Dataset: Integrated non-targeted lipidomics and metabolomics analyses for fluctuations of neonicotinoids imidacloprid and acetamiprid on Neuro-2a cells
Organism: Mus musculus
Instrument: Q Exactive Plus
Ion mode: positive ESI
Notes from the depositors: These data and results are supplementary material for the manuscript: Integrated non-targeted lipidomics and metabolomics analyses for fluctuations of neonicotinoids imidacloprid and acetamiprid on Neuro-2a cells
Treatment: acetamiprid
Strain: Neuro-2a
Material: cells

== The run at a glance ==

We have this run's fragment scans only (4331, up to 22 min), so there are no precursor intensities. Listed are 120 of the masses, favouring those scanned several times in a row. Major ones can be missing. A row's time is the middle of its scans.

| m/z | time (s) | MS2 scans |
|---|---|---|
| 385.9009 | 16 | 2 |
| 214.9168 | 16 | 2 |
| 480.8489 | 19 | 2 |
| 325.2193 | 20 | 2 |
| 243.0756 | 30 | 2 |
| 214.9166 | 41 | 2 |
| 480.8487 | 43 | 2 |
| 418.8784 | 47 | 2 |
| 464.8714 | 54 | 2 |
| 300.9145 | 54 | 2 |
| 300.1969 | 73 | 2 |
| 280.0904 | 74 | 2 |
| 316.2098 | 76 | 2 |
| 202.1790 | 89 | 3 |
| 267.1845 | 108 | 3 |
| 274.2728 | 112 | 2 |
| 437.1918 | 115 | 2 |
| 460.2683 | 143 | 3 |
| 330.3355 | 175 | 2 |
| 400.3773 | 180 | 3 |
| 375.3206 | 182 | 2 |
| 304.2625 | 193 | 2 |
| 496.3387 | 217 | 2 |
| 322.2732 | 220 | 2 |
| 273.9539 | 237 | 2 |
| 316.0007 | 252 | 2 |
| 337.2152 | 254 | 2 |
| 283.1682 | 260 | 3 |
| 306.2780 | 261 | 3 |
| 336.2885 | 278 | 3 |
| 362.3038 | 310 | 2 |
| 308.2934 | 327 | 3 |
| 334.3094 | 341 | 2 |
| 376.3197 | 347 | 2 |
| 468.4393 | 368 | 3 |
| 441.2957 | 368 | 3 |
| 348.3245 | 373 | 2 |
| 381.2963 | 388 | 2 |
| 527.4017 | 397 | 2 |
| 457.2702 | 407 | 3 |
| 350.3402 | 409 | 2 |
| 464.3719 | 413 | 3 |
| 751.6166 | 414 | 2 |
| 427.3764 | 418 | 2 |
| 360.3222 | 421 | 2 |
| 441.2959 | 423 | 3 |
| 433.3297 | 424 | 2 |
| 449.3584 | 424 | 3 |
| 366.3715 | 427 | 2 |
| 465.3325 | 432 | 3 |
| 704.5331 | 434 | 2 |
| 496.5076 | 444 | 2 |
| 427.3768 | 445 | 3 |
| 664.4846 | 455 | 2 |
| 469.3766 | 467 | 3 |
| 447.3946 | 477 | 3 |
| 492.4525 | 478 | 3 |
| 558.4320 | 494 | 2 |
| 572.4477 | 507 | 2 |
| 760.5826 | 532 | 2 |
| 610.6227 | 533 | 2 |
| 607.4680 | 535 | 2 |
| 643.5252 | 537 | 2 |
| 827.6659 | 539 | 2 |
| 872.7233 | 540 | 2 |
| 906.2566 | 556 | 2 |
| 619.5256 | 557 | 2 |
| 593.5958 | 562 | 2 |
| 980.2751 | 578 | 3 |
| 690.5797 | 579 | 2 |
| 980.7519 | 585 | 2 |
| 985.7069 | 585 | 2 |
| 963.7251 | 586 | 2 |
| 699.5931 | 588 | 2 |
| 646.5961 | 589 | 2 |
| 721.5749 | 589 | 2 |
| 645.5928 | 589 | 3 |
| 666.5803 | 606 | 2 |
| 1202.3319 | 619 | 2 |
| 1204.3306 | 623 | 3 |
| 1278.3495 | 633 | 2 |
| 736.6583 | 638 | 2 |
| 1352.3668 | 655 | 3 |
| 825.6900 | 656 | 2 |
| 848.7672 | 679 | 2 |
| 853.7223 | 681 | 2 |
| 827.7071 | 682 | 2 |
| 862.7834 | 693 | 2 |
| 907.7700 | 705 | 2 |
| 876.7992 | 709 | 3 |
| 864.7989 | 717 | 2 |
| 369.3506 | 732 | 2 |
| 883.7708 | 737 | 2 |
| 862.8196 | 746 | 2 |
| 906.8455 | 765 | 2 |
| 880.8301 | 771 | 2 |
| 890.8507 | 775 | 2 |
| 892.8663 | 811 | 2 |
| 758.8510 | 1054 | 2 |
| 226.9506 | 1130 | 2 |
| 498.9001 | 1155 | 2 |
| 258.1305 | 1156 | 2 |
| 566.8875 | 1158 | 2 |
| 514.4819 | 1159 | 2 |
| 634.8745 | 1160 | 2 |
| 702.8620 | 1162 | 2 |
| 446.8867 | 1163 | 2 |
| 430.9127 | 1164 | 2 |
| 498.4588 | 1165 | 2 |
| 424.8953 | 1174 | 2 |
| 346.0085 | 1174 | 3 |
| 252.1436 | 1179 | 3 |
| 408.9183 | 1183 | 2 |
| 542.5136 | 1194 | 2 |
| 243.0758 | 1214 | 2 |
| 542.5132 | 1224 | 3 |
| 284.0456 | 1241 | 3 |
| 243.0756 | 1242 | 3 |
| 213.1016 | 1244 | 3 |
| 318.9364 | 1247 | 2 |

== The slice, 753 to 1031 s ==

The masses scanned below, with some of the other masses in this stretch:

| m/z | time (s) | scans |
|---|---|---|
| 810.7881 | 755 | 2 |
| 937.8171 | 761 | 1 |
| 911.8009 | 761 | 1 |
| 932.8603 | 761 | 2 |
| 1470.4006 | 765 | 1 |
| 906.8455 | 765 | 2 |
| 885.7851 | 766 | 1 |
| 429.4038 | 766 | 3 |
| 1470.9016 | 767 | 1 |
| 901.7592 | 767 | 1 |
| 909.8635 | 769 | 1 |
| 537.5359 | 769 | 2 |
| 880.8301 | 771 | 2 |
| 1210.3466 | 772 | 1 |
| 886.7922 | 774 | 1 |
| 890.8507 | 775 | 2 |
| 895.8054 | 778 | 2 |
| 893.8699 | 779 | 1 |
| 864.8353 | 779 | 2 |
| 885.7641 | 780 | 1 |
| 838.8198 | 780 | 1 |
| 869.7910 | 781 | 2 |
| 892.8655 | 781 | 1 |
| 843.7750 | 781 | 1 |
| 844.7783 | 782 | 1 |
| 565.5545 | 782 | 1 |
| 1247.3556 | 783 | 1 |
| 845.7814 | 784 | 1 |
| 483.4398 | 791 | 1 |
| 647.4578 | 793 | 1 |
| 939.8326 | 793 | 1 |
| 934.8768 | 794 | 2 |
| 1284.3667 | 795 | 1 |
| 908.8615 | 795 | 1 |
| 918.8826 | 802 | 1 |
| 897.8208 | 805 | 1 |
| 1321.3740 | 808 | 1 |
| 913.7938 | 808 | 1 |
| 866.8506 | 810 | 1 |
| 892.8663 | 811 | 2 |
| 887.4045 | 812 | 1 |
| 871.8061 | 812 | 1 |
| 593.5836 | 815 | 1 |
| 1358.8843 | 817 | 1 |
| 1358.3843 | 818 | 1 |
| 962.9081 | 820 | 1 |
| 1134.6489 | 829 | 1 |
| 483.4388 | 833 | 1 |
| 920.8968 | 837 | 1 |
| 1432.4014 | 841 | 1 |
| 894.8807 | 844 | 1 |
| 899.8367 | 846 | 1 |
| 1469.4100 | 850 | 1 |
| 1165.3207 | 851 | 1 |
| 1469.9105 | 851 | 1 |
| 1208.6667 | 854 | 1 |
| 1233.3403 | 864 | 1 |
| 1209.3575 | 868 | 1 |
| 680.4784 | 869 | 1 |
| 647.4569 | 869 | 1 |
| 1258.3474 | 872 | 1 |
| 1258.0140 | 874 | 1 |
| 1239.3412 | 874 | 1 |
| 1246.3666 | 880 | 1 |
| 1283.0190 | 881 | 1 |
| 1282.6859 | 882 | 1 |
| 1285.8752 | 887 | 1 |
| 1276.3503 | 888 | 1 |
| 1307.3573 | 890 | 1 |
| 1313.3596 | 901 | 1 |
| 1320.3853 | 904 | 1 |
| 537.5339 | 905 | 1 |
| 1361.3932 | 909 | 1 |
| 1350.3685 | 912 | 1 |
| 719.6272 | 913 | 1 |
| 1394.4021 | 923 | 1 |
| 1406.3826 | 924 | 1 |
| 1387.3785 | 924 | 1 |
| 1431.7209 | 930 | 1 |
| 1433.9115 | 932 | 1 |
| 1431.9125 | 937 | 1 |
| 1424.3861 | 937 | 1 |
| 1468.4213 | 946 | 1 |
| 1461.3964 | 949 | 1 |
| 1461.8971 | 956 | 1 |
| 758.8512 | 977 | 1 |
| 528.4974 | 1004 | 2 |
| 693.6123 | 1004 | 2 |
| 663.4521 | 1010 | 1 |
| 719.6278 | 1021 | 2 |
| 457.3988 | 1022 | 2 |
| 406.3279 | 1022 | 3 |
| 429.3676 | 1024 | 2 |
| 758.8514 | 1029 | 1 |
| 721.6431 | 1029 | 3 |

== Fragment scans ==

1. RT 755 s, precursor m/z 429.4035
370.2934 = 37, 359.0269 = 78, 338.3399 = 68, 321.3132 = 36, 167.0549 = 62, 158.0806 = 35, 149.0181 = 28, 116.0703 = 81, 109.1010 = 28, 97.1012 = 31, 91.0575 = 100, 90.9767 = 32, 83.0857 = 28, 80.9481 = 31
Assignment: By mass alone: 116.0703 C5H10NO2+, 109.1010 C8H13+, 97.1012 C7H13+, 83.0857 C6H11+. Formula: undetermined. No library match.

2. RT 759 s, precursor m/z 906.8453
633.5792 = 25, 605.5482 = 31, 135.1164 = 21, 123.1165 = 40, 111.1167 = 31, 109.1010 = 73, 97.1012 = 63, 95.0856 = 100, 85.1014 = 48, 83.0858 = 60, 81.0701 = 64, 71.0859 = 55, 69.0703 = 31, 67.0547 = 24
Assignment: Level 3: TG 54:1 | C57H108O6 | [M+NH4]+. Sum composition; the individual chains are not resolved.
Peaks: 67.0547 C5H7+ | 69.0703 C5H9+ | 71.0859 C5H11+ | 81.0701 C6H9+ | 83.0858 C6H11+ | 85.1014 C6H13+ | 95.0856 C7H11+ | 97.1012 C7H13+ | 109.1010 C8H13+ | 111.1167 C8H15+ | 135.1164 C10H15+ | 605.5482 C39H73O4+ | 633.5792 C41H77O4+

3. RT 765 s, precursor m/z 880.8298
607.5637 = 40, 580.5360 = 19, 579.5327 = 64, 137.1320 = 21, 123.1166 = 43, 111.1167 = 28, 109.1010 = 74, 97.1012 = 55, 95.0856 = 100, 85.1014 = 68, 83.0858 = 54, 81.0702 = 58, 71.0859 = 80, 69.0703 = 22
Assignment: Level 3: TG 52:0 | C55H106O6 | [M+NH4]+.
Peaks: 69.0703 C5H9+ | 71.0859 C5H11+ | 81.0702 C6H9+ | 83.0858 C6H11+ | 85.1014 C6H13+ | 95.0856 C7H11+ | 97.1012 C7H13+ | 109.1010 C8H13+ | 111.1167 C8H15+ | 137.1320 C10H17+ | 579.5327 C37H71O4+ | 607.5637 C39H75O4+

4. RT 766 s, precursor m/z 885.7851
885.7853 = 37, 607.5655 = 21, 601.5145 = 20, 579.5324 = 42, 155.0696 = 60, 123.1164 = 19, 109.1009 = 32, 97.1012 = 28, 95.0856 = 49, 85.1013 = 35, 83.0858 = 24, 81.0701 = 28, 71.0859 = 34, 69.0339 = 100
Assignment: Tentative composition C55H106NaO6+.
Peaks: 69.0339 C4H5O+ | 71.0859 C5H11+ | 81.0701 C6H9+ | 83.0858 C6H11+ | 85.1013 C6H13+ | 95.0856 C7H11+ | 97.1012 C7H13+ | 109.1009 C8H13+ | 155.0696 C8H11O3+ | 601.5145 C37H70NaO4+ | 885.7853 C55H106NaO6+ precursor

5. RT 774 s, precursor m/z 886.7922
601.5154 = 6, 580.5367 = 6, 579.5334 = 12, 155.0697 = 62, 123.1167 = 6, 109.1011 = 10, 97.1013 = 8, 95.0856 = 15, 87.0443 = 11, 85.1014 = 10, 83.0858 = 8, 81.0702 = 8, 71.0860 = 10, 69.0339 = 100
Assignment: By mass alone: 109.1011 C8H13+, 97.1013 C7H13+, 95.0856 C7H11+, 87.0443 C4H7O2+, 85.1014 C6H13+, 83.0858 C6H11+, 81.0702 C6H9+, 71.0860 C5H11+, 69.0339 C4H5O+. Formula: undetermined. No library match.

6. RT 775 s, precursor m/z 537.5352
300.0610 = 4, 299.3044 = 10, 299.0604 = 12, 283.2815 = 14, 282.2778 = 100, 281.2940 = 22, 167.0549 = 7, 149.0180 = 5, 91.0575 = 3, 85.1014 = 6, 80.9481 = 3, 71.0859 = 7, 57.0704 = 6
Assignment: Tentatively N-[2-(hexadecanoylamino)ethyl]hexadecanamide, CCCCCCCCCCCCCCCC(=O)NCCNC(=O)CCCCCCCCCCCCCCC or a related isomer (C34H68N2O2, [M+H]+). Likely class: Fatty Acyls.
Peaks: 57.0704 C4H9+ | 71.0859 C5H11+ | 85.1014 C6H13+ | 281.2940 C18H37N2+ | 282.2778 C18H36NO+ | 299.3044 C18H39N2O+

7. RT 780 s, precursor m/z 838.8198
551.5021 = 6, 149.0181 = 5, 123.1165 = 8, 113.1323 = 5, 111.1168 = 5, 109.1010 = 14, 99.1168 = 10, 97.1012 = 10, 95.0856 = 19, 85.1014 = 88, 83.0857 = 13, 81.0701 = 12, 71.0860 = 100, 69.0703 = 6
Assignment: Tentative composition C53H108NO5+.
Peaks: 69.0703 C5H9+ | 71.0860 C5H11+ | 81.0701 C6H9+ | 83.0857 C6H11+ | 85.1014 C6H13+ | 95.0856 C7H11+ | 97.1012 C7H13+ | 99.1168 C7H15+ | 109.1010 C8H13+ | 111.1168 C8H15+ | 113.1323 C8H17+

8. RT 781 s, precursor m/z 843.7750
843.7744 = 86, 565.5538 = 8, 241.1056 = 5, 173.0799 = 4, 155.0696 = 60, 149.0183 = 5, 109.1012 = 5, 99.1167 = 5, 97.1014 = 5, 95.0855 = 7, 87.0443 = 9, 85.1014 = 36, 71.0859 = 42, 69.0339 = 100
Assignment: Tentative composition C53H104NaO5+.
Peaks: 69.0339 C4H5O+ | 71.0859 C5H11+ | 85.1014 C6H13+ | 87.0443 C4H7O2+ | 95.0855 C7H11+ | 97.1014 C7H13+ | 99.1167 C7H15+ | 109.1012 C8H13+ | 155.0696 C8H11O3+ | 173.0799 C8H13O4+ | 565.5538 C37H73O3+ | 843.7744 C53H104NaO5+ precursor

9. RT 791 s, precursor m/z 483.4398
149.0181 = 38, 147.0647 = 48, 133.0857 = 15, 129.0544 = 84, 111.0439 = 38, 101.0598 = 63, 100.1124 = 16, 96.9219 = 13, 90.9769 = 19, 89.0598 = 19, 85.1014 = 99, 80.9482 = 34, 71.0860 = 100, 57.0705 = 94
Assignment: Likely formula C30H58O4 ([M+H]+, ion C30H59O4+). Likely class: Fatty Acyls.
Ranked candidates for C30H58O4 [M+H]+: bis(10-methylundecyl) hexanedioate, CC(C)CCCCCCCCCOC(=O)CCCCC(=O)OCCCCCCCCCC(C)C, p=18% | didodecyl hexanedioate, CCCCCCCCCCCCOC(=O)CCCCC(=O)OCCCCCCCCCCCC, p=11% | none of these, p=71%
Peaks: 57.0705 C4H9+ | 71.0860 C5H11+ | 85.1014 C6H13+ | 101.0598 C5H9O2+ | 111.0439 C6H7O2+ | 129.0544 C6H9O3+ | 147.0647 C6H11O4+

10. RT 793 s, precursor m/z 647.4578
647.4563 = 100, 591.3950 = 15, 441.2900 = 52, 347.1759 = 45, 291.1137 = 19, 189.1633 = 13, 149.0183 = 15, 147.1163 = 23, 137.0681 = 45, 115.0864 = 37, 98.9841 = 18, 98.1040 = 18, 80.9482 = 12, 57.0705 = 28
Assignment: By mass alone: 147.1163 C11H15+, 115.0864 C5H11N2O+, 57.0705 C4H9+. Formula: undetermined. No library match.

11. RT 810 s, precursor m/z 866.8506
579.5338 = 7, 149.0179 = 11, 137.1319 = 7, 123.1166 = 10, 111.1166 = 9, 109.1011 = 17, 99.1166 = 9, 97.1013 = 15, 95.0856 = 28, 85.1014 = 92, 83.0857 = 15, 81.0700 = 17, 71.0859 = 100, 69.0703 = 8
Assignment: Tentative composition C55H112NO5+.
Peaks: 69.0703 C5H9+ | 71.0859 C5H11+ | 81.0700 C6H9+ | 83.0857 C6H11+ | 85.1014 C6H13+ | 95.0856 C7H11+ | 97.1013 C7H13+ | 99.1166 C7H15+ | 109.1011 C8H13+ | 111.1166 C8H15+ | 137.1319 C10H17+

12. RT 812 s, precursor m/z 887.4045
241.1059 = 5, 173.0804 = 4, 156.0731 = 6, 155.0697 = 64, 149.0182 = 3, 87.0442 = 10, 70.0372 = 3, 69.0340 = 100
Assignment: By mass alone: 87.0442 C4H7O2+, 69.0340 C4H5O+. Formula: undetermined. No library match.

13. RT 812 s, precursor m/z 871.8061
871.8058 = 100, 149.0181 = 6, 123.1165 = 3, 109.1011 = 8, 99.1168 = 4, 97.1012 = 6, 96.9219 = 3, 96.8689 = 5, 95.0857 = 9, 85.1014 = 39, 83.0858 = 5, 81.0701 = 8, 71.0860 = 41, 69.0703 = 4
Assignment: Tentative composition C55H108NaO5+.
Peaks: 69.0703 C5H9+ | 71.0860 C5H11+ | 81.0701 C6H9+ | 83.0858 C6H11+ | 85.1014 C6H13+ | 95.0857 C7H11+ | 97.1012 C7H13+ | 99.1168 C7H15+ | 109.1011 C8H13+ | 871.8058 C55H108NaO5+ precursor

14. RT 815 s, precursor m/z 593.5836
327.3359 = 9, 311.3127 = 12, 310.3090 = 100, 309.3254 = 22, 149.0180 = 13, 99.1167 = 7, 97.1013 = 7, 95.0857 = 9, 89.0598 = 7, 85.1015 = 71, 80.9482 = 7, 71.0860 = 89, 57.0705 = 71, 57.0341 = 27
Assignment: By mass alone: 99.1167 C7H15+, 97.1013 C7H13+, 95.0857 C7H11+, 89.0598 C4H9O2+, 85.1015 C6H13+, 71.0860 C5H11+, 57.0705 C4H9+, 57.0341 C3H5O+. Formula: undetermined. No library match.

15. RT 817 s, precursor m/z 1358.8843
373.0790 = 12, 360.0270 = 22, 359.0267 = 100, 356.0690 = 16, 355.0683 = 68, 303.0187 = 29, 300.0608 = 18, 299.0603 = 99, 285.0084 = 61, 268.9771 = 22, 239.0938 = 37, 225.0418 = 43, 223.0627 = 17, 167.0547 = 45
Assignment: Reads as siloxane background ion.

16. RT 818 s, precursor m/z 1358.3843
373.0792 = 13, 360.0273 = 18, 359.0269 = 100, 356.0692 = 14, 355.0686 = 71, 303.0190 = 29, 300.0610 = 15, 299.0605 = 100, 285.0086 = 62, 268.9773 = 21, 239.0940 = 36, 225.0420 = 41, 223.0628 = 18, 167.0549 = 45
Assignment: Reads as siloxane background ion.

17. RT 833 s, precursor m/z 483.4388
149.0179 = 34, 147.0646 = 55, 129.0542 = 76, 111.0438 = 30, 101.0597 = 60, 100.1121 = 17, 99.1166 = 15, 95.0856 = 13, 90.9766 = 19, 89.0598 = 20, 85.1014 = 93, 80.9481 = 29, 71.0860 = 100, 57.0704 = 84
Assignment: Likely formula C30H58O4 ([M+H]+, ion C30H59O4+). Likely class: Fatty Acyls.
Ranked candidates for C30H58O4 [M+H]+: bis(10-methylundecyl) hexanedioate, CC(C)CCCCCCCCCOC(=O)CCCCC(=O)OCCCCCCCCCC(C)C, p=18% | didodecyl hexanedioate, CCCCCCCCCCCCOC(=O)CCCCC(=O)OCCCCCCCCCCCC, p=11% | none of these, p=71%
Peaks: 57.0704 C4H9+ | 71.0860 C5H11+ | 85.1014 C6H13+ | 95.0856 C7H11+ | 99.1166 C7H15+ | 101.0597 C5H9O2+ | 111.0438 C6H7O2+ | 129.0542 C6H9O3+ | 147.0646 C6H11O4+

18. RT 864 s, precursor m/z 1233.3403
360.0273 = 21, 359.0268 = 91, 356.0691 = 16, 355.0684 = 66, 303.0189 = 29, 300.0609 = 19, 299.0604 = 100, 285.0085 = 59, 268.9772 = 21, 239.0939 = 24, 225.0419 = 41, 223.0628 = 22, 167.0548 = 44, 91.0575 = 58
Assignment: Reads as siloxane background ion.

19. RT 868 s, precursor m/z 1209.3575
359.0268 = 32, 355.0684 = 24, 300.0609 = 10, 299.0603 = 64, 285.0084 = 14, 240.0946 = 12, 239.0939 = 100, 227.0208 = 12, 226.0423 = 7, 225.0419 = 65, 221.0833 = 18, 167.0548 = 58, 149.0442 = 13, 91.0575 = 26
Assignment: Reads as siloxane background ion.

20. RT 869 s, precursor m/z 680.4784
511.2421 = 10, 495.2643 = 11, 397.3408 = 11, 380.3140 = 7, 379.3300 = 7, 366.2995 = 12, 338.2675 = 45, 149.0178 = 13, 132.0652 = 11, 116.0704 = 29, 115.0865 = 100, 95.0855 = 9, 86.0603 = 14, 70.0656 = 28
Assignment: Tentative composition C42H67NO4P+. This ion alone may not settle the call.

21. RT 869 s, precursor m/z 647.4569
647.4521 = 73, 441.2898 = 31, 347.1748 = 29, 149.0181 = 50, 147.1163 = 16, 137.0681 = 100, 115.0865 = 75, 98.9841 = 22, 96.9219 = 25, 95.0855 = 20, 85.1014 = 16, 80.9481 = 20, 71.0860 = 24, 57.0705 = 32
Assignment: By mass alone: 147.1163 C11H15+, 115.0865 C5H11N2O+, 95.0855 C7H11+, 85.1014 C6H13+, 71.0860 C5H11+, 57.0705 C4H9+. Formula: undetermined. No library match.

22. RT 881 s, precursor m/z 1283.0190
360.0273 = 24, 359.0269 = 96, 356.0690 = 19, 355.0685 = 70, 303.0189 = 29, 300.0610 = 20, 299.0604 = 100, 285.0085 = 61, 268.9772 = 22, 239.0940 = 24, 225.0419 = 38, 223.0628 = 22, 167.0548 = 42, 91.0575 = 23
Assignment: Reads as siloxane background ion.

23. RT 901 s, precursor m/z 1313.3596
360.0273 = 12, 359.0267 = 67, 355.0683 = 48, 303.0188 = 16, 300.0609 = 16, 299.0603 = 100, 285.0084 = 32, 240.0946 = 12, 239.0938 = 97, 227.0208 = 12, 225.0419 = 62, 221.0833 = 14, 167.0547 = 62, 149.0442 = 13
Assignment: Reads as siloxane background ion.

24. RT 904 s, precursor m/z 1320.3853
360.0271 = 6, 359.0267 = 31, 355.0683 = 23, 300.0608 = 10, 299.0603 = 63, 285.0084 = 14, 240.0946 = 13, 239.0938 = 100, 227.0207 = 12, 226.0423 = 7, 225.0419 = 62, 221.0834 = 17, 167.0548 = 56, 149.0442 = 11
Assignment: Reads as siloxane background ion.

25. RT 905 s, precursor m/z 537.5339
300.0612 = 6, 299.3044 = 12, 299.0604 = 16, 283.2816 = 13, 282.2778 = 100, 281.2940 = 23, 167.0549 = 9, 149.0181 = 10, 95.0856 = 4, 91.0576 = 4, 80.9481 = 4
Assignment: Likely N-[2-(hexadecanoylamino)ethyl]hexadecanamide, CCCCCCCCCCCCCCCC(=O)NCCNC(=O)CCCCCCCCCCCCCCC or a close isomer (C34H68N2O2, [M+H]+). Likely class: Fatty Acyls.
Peaks: 281.2940 C18H37N2+ | 282.2778 C18H36NO+ | 299.3044 C18H39N2O+

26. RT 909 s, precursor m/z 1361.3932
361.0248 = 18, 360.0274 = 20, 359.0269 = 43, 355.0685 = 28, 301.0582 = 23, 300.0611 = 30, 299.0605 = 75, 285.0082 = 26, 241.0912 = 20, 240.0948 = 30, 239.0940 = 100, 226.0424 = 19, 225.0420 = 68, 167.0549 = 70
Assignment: Reads as siloxane background ion.

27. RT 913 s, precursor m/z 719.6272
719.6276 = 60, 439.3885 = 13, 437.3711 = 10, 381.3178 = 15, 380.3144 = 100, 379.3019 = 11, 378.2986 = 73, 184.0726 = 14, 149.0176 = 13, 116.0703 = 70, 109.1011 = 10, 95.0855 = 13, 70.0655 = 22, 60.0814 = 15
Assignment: Formula candidates: C44H83N2O5+ 0.55. Under C44H83N2O5+: assigned product ions: 439.3885 C26H51N2O3+, 380.3144 C23H42NO3+, 378.2986 C23H40NO3+, 116.0703 C5H10NO2+, 109.1011 C8H13+, 95.0855 C7H11+, 70.0655 C4H8N+, 60.0814 C3H10N+. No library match.

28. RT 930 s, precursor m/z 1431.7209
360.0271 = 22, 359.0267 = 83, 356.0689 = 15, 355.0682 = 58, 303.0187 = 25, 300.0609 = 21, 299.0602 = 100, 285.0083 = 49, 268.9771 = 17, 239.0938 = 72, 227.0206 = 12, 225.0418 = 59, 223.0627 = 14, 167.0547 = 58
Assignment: Reads as siloxane background ion.

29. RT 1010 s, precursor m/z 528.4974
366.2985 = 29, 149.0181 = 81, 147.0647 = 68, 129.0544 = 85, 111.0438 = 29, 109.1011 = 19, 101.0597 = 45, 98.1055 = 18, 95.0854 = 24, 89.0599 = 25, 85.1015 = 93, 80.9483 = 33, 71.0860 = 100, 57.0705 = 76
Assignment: Tentative composition C32H66NO4+. This ion alone may not settle the call.
Peaks: 57.0705 C4H9+ | 71.0860 C5H11+ | 85.1015 C6H13+ | 95.0854 C7H11+ | 101.0597 C5H9O2+ | 109.1011 C8H13+ | 111.0438 C6H7O2+ | 129.0544 C6H9O3+ | 147.0647 C6H11O4+

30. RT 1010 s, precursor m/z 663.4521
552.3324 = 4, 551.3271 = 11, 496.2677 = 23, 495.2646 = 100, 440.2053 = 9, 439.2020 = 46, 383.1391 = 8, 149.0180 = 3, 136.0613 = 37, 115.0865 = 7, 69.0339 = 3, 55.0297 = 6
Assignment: Likely Tris(2,4-di-tert-butylphenyl)phosphate, CC(C)(C)c1ccc(OP(=O)(Oc2ccc(C(C)(C)C)cc2C(C)(C)C)Oc2ccc(C(C)(C)C)cc2C(C)(C)C)c(C(C)(C)C)c1 (C42H63O4P, [M+H]+). Likely class: Organic phosphoric acids and derivatives.
Ranked candidates for C42H63O4P [M+H]+: Tris(2,4-di-tert-butylphenyl)phosphate, CC(C)(C)c1ccc(OP(=O)(Oc2ccc(C(C)(C)C)cc2C(C)(C)C)Oc2ccc(C(C)(C)C)cc2C(C)(C)C)c(C(C)(C)C)c1, p=79% | none of these, p=21%
Peaks: 383.1391 C22H24O4P+ | 439.2020 C26H32O4P+ | 495.2646 C30H40O4P+ | 551.3271 C34H48O4P+

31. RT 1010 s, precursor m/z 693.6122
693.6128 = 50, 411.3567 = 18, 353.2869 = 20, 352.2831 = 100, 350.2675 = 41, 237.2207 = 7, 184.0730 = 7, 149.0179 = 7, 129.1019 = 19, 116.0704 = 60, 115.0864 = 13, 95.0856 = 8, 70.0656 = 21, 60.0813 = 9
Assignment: By mass alone: 129.1019 C6H13N2O+, 116.0704 C5H10NO2+, 115.0864 C5H11N2O+, 95.0856 C7H11+, 70.0656 C4H8N+, 60.0813 C3H10N+. Possible markers: 70.0656 (proline immonium). Formula candidates: C42H81N2O5+ 0.37. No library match.

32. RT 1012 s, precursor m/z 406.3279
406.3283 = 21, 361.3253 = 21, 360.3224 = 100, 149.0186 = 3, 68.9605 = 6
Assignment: Tentative composition C23H45NNaO3+. This scan alone may not settle the call.
Ranked candidates for C23H45NO3 [M+Na]+: Serinolamide A, CCCCCCCCCCCCCC=CCCC(=O)N(C)C(CO)COC, p=19% | 11-(dodecanoylamino)undecanoic acid, CCCCCCCCCCCC(=O)NCCCCCCCCCCC(=O)O, p=3% | none of these, p=78%
Peaks: 360.3224 C22H43NNaO+ (loss of CH2O2) | 406.3283 C23H45NNaO3+ precursor

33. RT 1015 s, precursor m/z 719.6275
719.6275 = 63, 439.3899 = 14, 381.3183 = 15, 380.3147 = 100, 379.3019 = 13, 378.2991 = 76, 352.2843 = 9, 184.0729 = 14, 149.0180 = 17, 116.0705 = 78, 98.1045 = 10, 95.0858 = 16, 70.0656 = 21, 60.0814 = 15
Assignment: Formula candidates: C44H83N2O5+ 0.50. Under C44H83N2O5+: peaks explained: 439.3899 C26H51N2O3+, 380.3147 C23H42NO3+, 378.2991 C23H40NO3+, 352.2843 C21H38NO3+, 116.0705 C5H10NO2+, 95.0858 C7H11+, 70.0656 C4H8N+, 60.0814 C3H10N+. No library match.

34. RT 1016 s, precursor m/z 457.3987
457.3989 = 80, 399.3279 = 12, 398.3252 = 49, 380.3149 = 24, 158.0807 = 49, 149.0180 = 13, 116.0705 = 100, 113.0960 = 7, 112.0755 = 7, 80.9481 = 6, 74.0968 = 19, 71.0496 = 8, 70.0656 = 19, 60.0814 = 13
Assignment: By mass alone: 116.0705 C5H10NO2+, 113.0960 C7H13O+, 112.0755 C6H10NO+, 74.0968 C4H12N+, 71.0496 C4H7O+, 70.0656 C4H8N+, 60.0814 C3H10N+. Possible markers: 70.0656 (proline immonium). Formula candidates: C26H53N2O4+ 0.50. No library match.

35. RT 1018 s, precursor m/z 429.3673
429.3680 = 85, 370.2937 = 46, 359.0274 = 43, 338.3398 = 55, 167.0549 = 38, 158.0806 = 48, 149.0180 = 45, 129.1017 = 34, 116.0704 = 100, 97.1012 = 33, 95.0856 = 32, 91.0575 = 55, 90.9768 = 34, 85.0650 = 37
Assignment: By mass alone: 116.0704 C5H10NO2+, 97.1012 C7H13+, 95.0856 C7H11+, 85.0650 C5H9O+. Formula: undetermined. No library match.

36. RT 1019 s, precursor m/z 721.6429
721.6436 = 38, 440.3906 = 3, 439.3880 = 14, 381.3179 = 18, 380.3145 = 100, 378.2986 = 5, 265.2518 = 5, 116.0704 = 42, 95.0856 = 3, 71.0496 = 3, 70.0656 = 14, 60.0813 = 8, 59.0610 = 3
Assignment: Formula candidates: C44H85N2O5+ 0.77. Under C44H85N2O5+: assigned product ions: 439.3880 C26H51N2O3+, 380.3145 C23H42NO3+, 378.2986 C23H40NO3+, 265.2518 C18H33O+, 116.0704 C5H10NO2+, 70.0656 C4H8N+, 60.0813 C3H10N+. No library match.

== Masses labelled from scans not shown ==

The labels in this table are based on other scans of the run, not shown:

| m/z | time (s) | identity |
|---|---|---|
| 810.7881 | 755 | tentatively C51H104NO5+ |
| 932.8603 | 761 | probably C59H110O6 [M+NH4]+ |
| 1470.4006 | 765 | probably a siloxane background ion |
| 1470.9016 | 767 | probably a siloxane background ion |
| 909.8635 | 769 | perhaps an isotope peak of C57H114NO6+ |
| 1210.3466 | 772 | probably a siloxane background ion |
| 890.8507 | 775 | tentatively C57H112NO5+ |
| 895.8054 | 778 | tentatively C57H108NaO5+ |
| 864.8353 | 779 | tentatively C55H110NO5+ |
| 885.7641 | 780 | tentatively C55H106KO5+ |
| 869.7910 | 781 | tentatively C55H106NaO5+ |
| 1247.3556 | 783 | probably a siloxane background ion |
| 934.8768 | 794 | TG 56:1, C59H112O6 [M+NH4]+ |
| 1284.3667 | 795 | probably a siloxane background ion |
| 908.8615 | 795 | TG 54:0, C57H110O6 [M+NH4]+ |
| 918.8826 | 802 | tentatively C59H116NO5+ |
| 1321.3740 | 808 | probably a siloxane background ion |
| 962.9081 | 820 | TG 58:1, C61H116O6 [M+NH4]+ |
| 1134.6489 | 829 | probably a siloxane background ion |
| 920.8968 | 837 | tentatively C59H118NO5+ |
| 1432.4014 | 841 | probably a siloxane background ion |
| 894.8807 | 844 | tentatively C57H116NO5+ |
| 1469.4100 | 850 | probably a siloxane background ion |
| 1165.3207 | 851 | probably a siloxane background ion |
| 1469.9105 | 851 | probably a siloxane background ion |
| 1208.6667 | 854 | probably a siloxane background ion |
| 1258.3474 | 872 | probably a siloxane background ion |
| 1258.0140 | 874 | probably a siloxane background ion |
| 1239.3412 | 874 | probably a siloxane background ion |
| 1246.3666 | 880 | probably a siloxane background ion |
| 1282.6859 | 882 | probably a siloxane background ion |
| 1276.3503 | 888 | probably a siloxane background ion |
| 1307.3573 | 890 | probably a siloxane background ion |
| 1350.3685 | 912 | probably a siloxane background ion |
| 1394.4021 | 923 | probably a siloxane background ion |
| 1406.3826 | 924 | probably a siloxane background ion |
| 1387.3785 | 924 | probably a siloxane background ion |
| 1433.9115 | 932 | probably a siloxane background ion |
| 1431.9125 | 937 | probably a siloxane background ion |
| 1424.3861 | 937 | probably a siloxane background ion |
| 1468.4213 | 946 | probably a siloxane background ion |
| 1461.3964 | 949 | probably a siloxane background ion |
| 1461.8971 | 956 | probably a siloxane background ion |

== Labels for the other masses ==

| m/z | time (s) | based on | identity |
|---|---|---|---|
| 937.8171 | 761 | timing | probably [M+Na]+ of the molecule that gives 932.8603 (C59H110O6) |
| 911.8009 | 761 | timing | probably [M+Na]+ of the molecule that gives 906.8455 (TG 54:1) |
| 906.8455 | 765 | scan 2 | TG 54:1, C57H108O6 [M+NH4]+ |
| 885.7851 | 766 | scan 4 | tentatively C55H106NaO6+ |
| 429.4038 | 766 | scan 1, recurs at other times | no label (perhaps background, or a peak's tail) |
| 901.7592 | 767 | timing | probably [M+K]+ of the molecule that gives 880.8301 (TG 52:0) |
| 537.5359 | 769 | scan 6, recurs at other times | tentatively N-[2-(hexadecanoylamino)ethyl]hexadecanamide or an isomer, C34H68N2O2 [M+H]+, usually a lab contaminant (perhaps background, or a peak's tail) |
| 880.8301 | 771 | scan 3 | TG 52:0, C55H106O6 [M+NH4]+ |
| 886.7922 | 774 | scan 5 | no label |
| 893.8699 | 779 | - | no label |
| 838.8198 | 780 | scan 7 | tentatively C53H108NO5+ |
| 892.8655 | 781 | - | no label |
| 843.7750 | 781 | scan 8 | tentatively C53H104NaO5+ |
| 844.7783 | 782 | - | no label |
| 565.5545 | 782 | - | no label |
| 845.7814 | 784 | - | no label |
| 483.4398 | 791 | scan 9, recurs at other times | probably C30H58O4 [M+H]+ (perhaps background, or a peak's tail) |
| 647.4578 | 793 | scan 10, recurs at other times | no label (perhaps background, or a peak's tail) |
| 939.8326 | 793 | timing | probably [M+Na]+ of the molecule that gives 934.8768 (TG 56:1) |
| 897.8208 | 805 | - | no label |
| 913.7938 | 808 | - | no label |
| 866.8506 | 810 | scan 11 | tentatively C55H112NO5+ |
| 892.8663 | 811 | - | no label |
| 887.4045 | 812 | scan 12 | no label |
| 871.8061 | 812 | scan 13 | tentatively C55H108NaO5+ |
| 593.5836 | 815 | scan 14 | no label |
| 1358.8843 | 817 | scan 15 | probably a siloxane background ion |
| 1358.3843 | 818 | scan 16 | probably a siloxane background ion |
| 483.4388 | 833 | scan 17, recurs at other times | probably C30H58O4 [M+H]+ (perhaps background, or a peak's tail) |
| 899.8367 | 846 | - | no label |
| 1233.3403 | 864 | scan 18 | probably a siloxane background ion |
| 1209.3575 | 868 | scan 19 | probably a siloxane background ion |
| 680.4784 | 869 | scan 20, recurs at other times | tentatively C42H67NO4P+ (perhaps background, or a peak's tail) |
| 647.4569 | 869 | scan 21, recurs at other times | no label (perhaps background, or a peak's tail) |
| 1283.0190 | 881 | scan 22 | probably a siloxane background ion |
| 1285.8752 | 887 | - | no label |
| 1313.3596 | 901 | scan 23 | probably a siloxane background ion |
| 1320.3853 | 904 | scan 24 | probably a siloxane background ion |
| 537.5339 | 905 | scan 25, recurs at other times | likely N-[2-(hexadecanoylamino)ethyl]hexadecanamide or an isomer, C34H68N2O2 [M+H]+, usually a lab contaminant (perhaps background, or a peak's tail) |
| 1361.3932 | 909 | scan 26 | probably a siloxane background ion |
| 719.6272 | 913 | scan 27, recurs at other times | no label (perhaps background, or a peak's tail) |
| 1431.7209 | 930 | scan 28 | probably a siloxane background ion |
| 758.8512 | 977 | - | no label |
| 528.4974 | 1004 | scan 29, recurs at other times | tentatively C32H66NO4+ (perhaps background, or a peak's tail) |
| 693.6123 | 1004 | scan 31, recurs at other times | no label (perhaps background, or a peak's tail) |
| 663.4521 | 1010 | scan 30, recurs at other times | likely Tris(2,4-di-tert-butylphenyl)phosphate, C42H63O4P [M+H]+, usually a lab contaminant (perhaps background, or a peak's tail) |
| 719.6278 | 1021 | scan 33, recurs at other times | no label (perhaps background, or a peak's tail) |
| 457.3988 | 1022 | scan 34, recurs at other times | no label (perhaps background, or a peak's tail) |
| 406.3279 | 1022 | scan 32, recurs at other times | tentatively C23H45NNaO3+ (perhaps background, or a peak's tail) |
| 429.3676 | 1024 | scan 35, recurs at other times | no label (perhaps background, or a peak's tail) |
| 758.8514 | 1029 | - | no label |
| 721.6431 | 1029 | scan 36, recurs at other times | no label (perhaps background, or a peak's tail) |

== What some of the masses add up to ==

- At 761 s, 2 masses probably come from one molecule, C59H110O6: 932.8603 [M+NH4]+ and 937.8171 [M+Na]+.
- At 765 s, 2 masses probably come from one molecule, TG 54:1 (C57H108O6): 906.8455 [M+NH4]+ and 911.8009 [M+Na]+.
- At 771 s, 2 masses probably come from one molecule, TG 52:0 (C55H106O6): 880.8301 [M+NH4]+ and 901.7592 [M+K]+.
- At 794 s, 2 masses probably come from one molecule, TG 56:1 (C59H112O6): 934.8768 [M+NH4]+ and 939.8326 [M+Na]+.